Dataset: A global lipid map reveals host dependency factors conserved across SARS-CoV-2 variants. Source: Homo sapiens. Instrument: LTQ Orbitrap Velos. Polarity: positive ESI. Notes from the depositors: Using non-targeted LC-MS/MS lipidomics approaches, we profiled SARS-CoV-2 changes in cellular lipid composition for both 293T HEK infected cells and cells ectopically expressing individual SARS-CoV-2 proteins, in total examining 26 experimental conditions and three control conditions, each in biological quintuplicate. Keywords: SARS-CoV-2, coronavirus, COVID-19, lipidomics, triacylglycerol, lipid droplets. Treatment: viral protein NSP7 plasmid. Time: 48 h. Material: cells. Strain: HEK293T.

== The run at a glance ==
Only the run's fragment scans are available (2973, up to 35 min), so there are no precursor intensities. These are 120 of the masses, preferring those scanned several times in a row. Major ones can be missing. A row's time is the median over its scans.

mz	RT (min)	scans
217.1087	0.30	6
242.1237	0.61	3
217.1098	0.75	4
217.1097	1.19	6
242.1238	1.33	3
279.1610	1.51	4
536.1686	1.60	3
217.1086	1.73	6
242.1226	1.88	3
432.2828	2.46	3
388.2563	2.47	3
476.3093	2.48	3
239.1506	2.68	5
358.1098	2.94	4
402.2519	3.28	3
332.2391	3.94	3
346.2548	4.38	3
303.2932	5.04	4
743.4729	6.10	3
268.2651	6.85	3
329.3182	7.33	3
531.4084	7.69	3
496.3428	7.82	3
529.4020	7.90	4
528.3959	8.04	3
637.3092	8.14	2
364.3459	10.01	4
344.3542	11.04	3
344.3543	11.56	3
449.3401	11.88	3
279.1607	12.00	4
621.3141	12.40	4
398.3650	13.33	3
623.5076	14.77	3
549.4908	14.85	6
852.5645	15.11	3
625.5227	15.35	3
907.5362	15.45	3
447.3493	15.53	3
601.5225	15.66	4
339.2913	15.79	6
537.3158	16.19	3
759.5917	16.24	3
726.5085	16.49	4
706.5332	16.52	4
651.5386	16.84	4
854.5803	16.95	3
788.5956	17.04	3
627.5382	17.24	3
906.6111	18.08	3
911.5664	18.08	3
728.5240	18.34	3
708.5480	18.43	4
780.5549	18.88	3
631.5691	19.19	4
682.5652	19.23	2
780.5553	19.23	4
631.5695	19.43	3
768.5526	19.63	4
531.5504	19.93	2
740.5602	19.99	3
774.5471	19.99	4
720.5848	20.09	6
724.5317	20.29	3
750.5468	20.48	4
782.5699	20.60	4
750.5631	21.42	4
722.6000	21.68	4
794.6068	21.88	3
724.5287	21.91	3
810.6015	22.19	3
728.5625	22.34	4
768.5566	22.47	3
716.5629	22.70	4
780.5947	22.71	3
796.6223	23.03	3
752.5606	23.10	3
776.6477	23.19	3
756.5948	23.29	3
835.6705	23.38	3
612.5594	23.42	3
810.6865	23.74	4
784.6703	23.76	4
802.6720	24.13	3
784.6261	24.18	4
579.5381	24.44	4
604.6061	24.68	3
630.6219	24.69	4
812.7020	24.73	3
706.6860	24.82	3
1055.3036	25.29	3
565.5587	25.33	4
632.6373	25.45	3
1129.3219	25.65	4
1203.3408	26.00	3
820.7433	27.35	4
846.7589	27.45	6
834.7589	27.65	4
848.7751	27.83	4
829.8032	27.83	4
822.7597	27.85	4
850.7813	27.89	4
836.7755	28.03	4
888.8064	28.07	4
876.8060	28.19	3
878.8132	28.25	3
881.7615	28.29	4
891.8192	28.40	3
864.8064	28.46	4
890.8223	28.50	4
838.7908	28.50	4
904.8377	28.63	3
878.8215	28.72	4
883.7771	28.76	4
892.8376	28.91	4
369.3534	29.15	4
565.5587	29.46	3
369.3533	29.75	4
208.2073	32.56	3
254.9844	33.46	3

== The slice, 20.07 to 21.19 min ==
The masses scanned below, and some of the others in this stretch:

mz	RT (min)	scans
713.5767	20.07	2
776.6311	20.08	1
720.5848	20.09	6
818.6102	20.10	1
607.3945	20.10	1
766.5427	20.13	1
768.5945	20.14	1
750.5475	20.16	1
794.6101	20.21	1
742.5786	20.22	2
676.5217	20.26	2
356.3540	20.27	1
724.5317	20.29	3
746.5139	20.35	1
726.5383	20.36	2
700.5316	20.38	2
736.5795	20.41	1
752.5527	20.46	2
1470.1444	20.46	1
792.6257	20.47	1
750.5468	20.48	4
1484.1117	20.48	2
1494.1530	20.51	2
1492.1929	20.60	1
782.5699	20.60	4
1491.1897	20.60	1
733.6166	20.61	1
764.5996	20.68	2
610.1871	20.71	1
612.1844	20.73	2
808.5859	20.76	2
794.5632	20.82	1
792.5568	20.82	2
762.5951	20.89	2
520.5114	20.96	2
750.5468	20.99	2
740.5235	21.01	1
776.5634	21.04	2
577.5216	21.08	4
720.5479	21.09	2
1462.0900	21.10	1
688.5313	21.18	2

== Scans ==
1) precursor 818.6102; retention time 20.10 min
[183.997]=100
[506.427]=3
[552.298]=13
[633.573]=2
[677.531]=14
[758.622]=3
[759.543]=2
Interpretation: Best ion formula, uncertain: C48H85NO7P+. A better scan would help confirm this. Much of the strong signal is not assigned to this ion.

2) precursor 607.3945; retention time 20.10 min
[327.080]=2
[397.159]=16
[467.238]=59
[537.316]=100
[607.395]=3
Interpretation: Ion C38H56O4P+, likely [M+H]+ of C38H55O4P; structure open. Likely class: Organic phosphoric acids and derivatives.
Peak assignments: m/z 397.159 C23H26O4P+ | m/z 467.238 C28H36O4P+ (C10H20 lost) | m/z 537.316 C33H46O4P+ (C5H10 lost) | m/z 607.395 C38H56O4P+ precursor
Candidates for C38H55O4P [M+H]+, with the chance of each: CCC(C)(C)c1ccc(OP(=O)(Oc2ccccc2)Oc2ccc(C(C)(C)CC)cc2C(C)(C)CC)c(C(C)(C)CC)c1 (in silico): 0.10 | CCC(C)(C)c1ccc(OP(=O)(Oc2ccc(C(C)(C)CC)cc2)Oc2ccc(C(C)(C)CC)cc2C(C)(C)CC)cc1 (in silico): 0.06 | none of these: 0.84

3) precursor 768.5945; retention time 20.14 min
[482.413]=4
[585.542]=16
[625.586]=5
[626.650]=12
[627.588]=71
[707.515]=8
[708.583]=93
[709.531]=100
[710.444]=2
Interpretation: Composition C44H83NO7P+; not identified further. A better scan would help confirm this.

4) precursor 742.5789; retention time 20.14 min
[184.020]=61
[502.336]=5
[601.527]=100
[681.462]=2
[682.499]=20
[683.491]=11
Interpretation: Best ion formula, uncertain: C42H81NO7P+. A better scan would help confirm this.

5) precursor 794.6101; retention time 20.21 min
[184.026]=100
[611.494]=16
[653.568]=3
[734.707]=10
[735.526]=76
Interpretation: Best ion formula, uncertain: C46H85NO7P+. A better scan would help confirm this. Much of the strong signal is not assigned to this ion.

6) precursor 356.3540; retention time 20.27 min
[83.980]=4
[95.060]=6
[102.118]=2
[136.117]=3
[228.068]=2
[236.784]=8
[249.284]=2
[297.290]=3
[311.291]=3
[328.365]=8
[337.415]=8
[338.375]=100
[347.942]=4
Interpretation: Best ion formula, uncertain: C22H46NO2+. Much of the strong signal is not assigned to this ion.

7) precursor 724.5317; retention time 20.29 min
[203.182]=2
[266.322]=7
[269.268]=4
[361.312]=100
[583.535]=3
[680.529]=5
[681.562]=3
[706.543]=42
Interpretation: Best ion formula, uncertain: C41H75NO7P+. Likely class: Glycerophospholipids. A better scan would help confirm this.
Peak assignments: m/z 361.312 C24H41O2+

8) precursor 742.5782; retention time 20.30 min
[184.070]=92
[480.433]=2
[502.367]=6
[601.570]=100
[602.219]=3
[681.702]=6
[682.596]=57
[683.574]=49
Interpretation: Likely the lipid PC O-34:3 (C42H80NO7P, [M+H]+). A better scan would help confirm this.
Peak assignments: m/z 601.570 C37H78O3P+ (C5H3NO4 lost)

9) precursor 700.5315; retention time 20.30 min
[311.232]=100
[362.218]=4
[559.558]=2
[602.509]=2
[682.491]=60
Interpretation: Best ion formula, uncertain: C39H75NO7P+. A better scan would help confirm this.

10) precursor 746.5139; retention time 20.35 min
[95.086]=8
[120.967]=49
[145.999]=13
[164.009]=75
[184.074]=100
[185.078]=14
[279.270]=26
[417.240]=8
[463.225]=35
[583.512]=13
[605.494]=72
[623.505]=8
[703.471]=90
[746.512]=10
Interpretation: Best ion formula, uncertain: C41H74NNaO7P+. Likely class: Glycerophospholipids. A better scan would help confirm this.
Peak assignments: m/z 95.086 C7H11+ | m/z 145.999 C2H6NNaO3P+ | m/z 164.009 C2H8NNaO4P+ | m/z 279.270 C19H35O+ | m/z 417.240 C19H39NaO6P+ | m/z 463.225 C23H37NaO6P+ | m/z 583.512 C39H67O3+ (C2H7NNaO4P lost) | m/z 703.471 C39H69NaO7P+ (C2H5N lost) | m/z 746.512 C41H74NNaO7P+ precursor

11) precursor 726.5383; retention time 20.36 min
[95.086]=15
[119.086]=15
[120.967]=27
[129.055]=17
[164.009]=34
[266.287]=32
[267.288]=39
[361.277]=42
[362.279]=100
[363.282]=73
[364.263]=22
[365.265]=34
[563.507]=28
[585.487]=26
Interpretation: Best ion formula, uncertain: C41H75NO7P+. What was isolated is the M+2 isotope of that ion.

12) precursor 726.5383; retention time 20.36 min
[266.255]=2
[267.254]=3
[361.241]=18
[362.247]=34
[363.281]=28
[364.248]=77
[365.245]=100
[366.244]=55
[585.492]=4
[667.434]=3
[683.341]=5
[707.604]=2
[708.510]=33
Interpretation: Best ion formula, uncertain: C41H75NO7P+. What was isolated is the M+2 isotope of that ion.

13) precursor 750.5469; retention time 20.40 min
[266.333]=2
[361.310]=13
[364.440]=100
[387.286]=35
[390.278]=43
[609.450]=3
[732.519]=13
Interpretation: Best ion formula, uncertain: C43H77NO7P+. Much of the strong signal is not assigned to this ion.

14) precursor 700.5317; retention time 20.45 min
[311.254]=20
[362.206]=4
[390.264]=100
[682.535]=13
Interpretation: Best ion formula, uncertain: C39H75NO7P+.

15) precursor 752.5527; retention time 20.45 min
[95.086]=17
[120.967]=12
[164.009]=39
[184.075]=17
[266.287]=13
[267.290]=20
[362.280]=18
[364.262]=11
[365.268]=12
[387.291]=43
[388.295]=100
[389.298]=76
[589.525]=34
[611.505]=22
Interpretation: Fragments with one fitting formula: 95.086 C7H11+.

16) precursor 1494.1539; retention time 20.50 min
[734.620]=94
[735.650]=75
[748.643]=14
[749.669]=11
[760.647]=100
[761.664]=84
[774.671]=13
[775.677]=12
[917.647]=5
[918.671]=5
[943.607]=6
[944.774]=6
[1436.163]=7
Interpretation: Best ion formula, uncertain: C80H164N2NaO16P2+. Another ion of the same compound would help confirm this. Much of the strong signal is not assigned to this ion.

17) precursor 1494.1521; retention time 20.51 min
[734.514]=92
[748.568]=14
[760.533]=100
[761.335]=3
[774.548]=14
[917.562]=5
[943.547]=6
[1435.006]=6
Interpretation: Best ion formula, uncertain: C80H164N2NaO16P2+. Another ion of the same compound would help confirm this. Much of the strong signal is not assigned to this ion.

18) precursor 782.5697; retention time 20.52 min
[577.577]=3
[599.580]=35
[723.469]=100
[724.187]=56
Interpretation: Best ion formula, uncertain: C42H82NNaO8P+. A better scan would help confirm this. Much of the strong signal is not assigned to this ion.

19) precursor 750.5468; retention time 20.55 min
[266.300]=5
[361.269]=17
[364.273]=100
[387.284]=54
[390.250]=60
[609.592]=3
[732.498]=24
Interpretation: Composition C43H77NO7P+; not identified further.

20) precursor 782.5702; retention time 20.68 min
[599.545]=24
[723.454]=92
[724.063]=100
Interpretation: Best ion formula, uncertain: C42H82NNaO8P+. A better scan would help confirm this. Much of the strong signal is not assigned to this ion.

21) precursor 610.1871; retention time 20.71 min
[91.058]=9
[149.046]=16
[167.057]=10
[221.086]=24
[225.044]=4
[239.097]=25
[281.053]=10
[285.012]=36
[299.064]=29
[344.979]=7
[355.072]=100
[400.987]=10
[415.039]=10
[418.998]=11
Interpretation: Reads as siloxane background ion.

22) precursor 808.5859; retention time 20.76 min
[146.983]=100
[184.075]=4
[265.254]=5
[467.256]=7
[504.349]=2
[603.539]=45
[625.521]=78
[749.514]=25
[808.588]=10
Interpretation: Composition C44H84NNaO8P+; not identified further. Likely class: Glycerophospholipids.
Peak assignments: m/z 146.983 C2H5NaO4P+ | m/z 265.254 C18H33O+ | m/z 467.256 C23H41NaO6P+ | m/z 603.539 C39H71O4+ | m/z 749.514 C41H75NaO8P+ (C3H9N lost) | m/z 808.588 C44H84NNaO8P+ precursor

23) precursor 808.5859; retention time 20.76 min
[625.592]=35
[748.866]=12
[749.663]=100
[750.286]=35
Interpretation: Composition C44H84NNaO8P+; not identified further. A better scan would help confirm this. Much of the strong signal is not assigned to this ion.

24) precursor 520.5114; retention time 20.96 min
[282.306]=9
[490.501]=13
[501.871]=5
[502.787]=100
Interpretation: Reads as inorganic or metal-containing ion. A better scan would help confirm this.

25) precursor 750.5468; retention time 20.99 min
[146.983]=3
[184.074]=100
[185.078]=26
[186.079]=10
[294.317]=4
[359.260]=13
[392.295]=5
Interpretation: Best ion formula, uncertain: C43H77NO7P+. Likely class: Glycerophospholipids.
Peak assignments: m/z 184.074 C5H15NO4P+ | m/z 359.260 C23H35O3+ | m/z 392.295 C20H43NO4P+

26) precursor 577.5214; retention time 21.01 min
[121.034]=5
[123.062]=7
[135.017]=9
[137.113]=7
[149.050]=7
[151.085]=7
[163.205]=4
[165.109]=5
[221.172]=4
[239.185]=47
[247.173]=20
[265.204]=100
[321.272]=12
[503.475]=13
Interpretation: Best ion formula, uncertain: C37H69O4+. A better scan would help confirm this. Much of the strong signal is not assigned to this ion.

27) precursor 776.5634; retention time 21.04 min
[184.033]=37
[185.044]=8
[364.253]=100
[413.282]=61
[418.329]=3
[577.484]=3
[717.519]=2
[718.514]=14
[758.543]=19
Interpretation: Best ion formula, uncertain: C45H79NO7P+. A better scan would help confirm this.

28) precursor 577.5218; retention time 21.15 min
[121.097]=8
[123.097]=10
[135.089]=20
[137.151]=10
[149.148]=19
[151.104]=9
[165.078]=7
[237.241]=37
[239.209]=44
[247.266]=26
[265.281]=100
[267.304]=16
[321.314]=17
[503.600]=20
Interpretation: Composition C37H69O4+; not identified further. A better scan would help confirm this. Much of the strong signal is not assigned to this ion.

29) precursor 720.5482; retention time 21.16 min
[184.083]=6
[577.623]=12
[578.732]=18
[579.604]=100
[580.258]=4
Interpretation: Best ion formula, uncertain: C39H77NO8P+. What was isolated is the M+2 isotope of that ion.

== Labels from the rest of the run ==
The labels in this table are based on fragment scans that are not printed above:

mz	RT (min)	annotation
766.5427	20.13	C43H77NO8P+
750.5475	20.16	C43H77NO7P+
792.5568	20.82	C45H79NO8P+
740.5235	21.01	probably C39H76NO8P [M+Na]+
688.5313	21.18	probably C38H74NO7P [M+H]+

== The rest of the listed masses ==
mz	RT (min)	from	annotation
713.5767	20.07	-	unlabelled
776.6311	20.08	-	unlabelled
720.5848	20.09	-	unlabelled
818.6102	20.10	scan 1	tentatively C48H85NO7P+ (the spectrum may be mixed)
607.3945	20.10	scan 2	probably C38H55O4P [M+H]+
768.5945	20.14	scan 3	probably C44H83NO7P+
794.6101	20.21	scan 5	tentatively C46H85NO7P+ (the spectrum may be mixed)
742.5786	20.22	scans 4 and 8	likely PC O-34:3, C42H80NO7P [M+H]+
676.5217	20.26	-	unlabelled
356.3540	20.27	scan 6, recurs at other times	tentatively C22H46NO2+ (the spectrum may be mixed) (perhaps background, or a peak's tail)
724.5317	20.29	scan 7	tentatively C41H75NO7P+
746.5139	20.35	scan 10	tentatively C41H74NNaO7P+
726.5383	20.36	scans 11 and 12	perhaps an isotope peak of C41H75NO7P+
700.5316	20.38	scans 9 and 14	tentatively C39H75NO7P+
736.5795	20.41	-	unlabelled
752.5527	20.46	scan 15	unlabelled
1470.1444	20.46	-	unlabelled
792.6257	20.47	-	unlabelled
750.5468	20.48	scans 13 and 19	tentatively C43H77NO7P+ (the spectrum may be mixed)
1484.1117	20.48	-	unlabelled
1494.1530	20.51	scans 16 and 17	tentatively C80H164N2NaO16P2+ (the spectrum may be mixed)
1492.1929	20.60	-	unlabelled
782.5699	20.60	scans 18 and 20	tentatively C42H82NNaO8P+ (the spectrum may be mixed)
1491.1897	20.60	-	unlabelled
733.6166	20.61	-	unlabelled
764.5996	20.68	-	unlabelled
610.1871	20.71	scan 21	probably a siloxane background ion
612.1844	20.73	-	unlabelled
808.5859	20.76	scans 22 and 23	C44H84NNaO8P+
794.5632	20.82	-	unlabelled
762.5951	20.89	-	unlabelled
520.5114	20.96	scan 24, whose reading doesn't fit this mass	unlabelled
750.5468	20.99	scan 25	tentatively C43H77NO7P+
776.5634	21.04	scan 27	tentatively C45H79NO7P+
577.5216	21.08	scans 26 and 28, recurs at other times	tentatively C37H69O4+ (the spectrum may be mixed) (perhaps background, or a peak's tail)
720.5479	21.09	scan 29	perhaps an isotope peak of C39H77NO8P+
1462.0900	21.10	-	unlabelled